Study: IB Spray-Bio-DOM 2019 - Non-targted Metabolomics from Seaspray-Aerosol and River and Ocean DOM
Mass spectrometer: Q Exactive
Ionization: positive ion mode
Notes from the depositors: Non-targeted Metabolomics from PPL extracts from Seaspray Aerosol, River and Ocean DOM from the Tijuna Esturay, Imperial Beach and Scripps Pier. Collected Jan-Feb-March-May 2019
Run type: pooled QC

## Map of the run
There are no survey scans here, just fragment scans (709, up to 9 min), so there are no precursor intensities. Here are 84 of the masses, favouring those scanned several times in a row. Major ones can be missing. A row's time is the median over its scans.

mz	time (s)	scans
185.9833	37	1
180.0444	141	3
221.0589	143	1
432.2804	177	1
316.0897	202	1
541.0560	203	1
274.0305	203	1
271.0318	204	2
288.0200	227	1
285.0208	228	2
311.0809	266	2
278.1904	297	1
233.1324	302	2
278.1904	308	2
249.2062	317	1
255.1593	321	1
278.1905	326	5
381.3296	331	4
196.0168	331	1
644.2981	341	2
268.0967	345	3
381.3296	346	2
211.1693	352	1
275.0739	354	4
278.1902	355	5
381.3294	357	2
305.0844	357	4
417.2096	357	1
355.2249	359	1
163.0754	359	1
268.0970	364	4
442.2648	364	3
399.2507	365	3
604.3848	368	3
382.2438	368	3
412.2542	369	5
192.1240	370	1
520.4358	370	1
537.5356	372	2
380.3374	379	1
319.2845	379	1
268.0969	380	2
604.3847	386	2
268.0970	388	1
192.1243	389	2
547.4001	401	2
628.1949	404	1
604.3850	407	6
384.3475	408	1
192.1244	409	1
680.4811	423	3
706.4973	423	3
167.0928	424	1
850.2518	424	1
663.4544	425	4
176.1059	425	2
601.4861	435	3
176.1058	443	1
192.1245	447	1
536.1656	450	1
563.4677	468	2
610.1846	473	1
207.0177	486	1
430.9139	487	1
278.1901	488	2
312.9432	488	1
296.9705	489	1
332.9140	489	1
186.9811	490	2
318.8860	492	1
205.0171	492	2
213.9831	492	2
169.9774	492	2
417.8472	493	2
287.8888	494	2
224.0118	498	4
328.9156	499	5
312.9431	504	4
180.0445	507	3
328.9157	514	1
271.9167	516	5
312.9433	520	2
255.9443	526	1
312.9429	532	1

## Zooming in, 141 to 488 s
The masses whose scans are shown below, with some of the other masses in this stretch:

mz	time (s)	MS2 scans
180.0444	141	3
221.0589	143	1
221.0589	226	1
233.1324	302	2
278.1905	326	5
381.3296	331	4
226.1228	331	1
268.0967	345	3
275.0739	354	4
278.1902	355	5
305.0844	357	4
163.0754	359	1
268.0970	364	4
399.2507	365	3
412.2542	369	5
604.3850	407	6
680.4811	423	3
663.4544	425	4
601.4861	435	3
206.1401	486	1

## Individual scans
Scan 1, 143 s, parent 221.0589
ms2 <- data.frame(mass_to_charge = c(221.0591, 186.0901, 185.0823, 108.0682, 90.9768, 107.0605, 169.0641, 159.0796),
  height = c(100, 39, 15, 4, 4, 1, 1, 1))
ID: Ion C10H10ClN4+, likely [M+H]+ of C10H9ClN4; structure open.
Structure candidates for C10H9ClN4 [M+H]+, most likely first:
4-N-(6-chloropyridazin-3-yl)benzene-1,4-diamine, Nc1ccc(Nc2ccc(Cl)nn2)cc1, p=17%
4-N-(5-chloropyrimidin-2-yl)benzene-1,4-diamine, Nc1ccc(Nc2ncc(Cl)cn2)cc1, p=4%
Nc1ccc(Nc2nccc(Cl)n2)cc1 (in silico), p=3%
none of these, p=76%
Annotated peaks:
185.0823 C10H9N4+ loss of HCl
186.0901 C10H10N4+•
221.0591 C10H10ClN4+ precursor

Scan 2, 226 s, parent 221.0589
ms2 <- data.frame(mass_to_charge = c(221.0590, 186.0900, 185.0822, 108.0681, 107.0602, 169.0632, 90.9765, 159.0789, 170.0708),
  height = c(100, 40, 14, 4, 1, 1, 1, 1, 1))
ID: Ion C10H10ClN4+, likely [M+H]+ of C10H9ClN4; structure open.
Structure candidates for C10H9ClN4 [M+H]+, most likely first:
4-N-(6-chloropyridazin-3-yl)benzene-1,4-diamine, Nc1ccc(Nc2ccc(Cl)nn2)cc1, p=15%
4-N-(5-chloropyrimidin-2-yl)benzene-1,4-diamine, Nc1ccc(Nc2ncc(Cl)cn2)cc1, p=4%
Nc1ccc(Nc2nccc(Cl)n2)cc1 (in silico), p=3%
none of these, p=78%
Annotated peaks:
185.0822 C10H9N4+ loss of HCl
186.0900 C10H10N4+•
221.0590 C10H10ClN4+ precursor

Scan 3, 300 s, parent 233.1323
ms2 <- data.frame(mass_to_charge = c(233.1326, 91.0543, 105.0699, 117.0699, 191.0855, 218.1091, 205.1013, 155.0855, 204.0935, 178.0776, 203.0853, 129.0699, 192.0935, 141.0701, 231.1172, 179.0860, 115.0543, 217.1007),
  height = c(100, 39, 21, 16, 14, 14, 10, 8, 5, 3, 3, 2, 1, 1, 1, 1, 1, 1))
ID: Composition C18H17+; not identified further.
Annotated peaks:
91.0543 C7H7+ loss of C11H10
105.0699 C8H9+ loss of C10H8
117.0699 C9H9+ loss of C9H8
129.0699 C10H9+ loss of C8H8
155.0855 C12H11+ loss of C6H6
191.0855 C15H11+ loss of C3H6
203.0853 C16H11+ loss of C2H6
204.0935 C16H12+•
205.1013 C16H13+ loss of C2H4
218.1091 C17H14+•
233.1326 C18H17+ precursor

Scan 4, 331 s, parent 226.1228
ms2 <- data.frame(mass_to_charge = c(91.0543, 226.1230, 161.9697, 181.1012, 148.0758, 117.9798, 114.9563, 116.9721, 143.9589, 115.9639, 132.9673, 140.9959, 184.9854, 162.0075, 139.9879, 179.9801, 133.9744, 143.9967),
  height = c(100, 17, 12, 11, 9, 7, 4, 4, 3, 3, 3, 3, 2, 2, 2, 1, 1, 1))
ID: Composition C15H16NO+; not identified further.
Annotated peaks:
91.0543 C7H7+ loss of C8H9NO
148.0758 C9H10NO+ loss of C6H6
181.1012 C14H13+ loss of CH3NO
226.1230 C15H16NO+ precursor

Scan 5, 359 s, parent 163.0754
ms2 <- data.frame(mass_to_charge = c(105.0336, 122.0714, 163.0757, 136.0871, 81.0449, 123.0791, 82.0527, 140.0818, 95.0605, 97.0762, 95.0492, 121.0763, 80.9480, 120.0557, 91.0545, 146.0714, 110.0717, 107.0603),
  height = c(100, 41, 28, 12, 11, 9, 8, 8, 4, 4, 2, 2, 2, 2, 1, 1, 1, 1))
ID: Composition C10H11O2+; not identified further.
Annotated peaks:
105.0336 C7H5O+ loss of C3H6O
163.0757 C10H11O2+ precursor

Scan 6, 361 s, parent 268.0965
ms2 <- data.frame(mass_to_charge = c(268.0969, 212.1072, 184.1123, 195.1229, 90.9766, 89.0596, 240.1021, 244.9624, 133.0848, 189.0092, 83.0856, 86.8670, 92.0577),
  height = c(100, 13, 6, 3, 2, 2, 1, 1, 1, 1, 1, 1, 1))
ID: Composition C16H14NO3+; not identified further.
Annotated peaks:
184.1123 C13H14N+ loss of C3O3
212.1072 C14H14NO+ loss of C2O2
240.1021 C15H14NO2+ loss of CO
268.0969 C16H14NO3+ precursor

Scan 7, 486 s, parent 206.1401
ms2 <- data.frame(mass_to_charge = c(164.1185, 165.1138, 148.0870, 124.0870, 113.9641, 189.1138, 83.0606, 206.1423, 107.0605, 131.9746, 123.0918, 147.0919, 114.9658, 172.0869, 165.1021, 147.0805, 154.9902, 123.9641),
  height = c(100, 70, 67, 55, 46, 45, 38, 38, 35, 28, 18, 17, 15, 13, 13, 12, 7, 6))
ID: Composition C10H16N5+; not identified further.
Annotated peaks:
83.0606 C4H7N2+ loss of C6H9N3
107.0605 C6H7N2+ loss of C4H9N3
123.0918 C7H11N2+ loss of C3H5N3
124.0870 C6H10N3+ loss of C4H6N2
147.0919 C9H11N2+ loss of CH5N3
148.0870 C8H10N3+ loss of C2H6N2
164.1185 C9H14N3+ loss of CH2N2
165.1138 C8H13N4+ loss of C2H3N
189.1138 C10H13N4+ loss of NH3
206.1423 C10H16N5+ precursor

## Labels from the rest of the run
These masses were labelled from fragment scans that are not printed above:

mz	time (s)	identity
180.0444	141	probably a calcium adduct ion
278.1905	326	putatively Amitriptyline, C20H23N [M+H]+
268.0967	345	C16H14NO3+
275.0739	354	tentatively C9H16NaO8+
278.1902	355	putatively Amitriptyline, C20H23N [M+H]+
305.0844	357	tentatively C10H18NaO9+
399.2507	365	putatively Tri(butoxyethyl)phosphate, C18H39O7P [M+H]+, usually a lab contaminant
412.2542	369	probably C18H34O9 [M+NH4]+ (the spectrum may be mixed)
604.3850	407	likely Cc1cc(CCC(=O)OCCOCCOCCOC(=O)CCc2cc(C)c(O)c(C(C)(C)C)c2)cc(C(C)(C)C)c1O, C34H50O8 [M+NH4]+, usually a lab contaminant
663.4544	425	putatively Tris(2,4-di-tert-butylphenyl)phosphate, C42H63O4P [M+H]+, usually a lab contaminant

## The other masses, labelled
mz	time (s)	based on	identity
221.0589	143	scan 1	probably C10H9ClN4 [M+H]+
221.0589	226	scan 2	probably C10H9ClN4 [M+H]+
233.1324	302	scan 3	C18H17+
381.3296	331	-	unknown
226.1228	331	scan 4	C15H16NO+
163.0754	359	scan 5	C10H11O2+
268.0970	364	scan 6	C16H14NO3+
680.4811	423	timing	probably [M+NH4]+ of the molecule that gives 663.4544 (putatively Tris(2,4-di-tert-butylphenyl)phosphate), usually a lab contaminant
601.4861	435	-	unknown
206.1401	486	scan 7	C10H16N5+

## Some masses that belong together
- At 425 s, 2 masses probably come from one molecule, putatively Tris(2,4-di-tert-butylphenyl)phosphate (C42H63O4P), usually a lab contaminant: 663.4544 [M+H]+ and 680.4811 [M+NH4]+.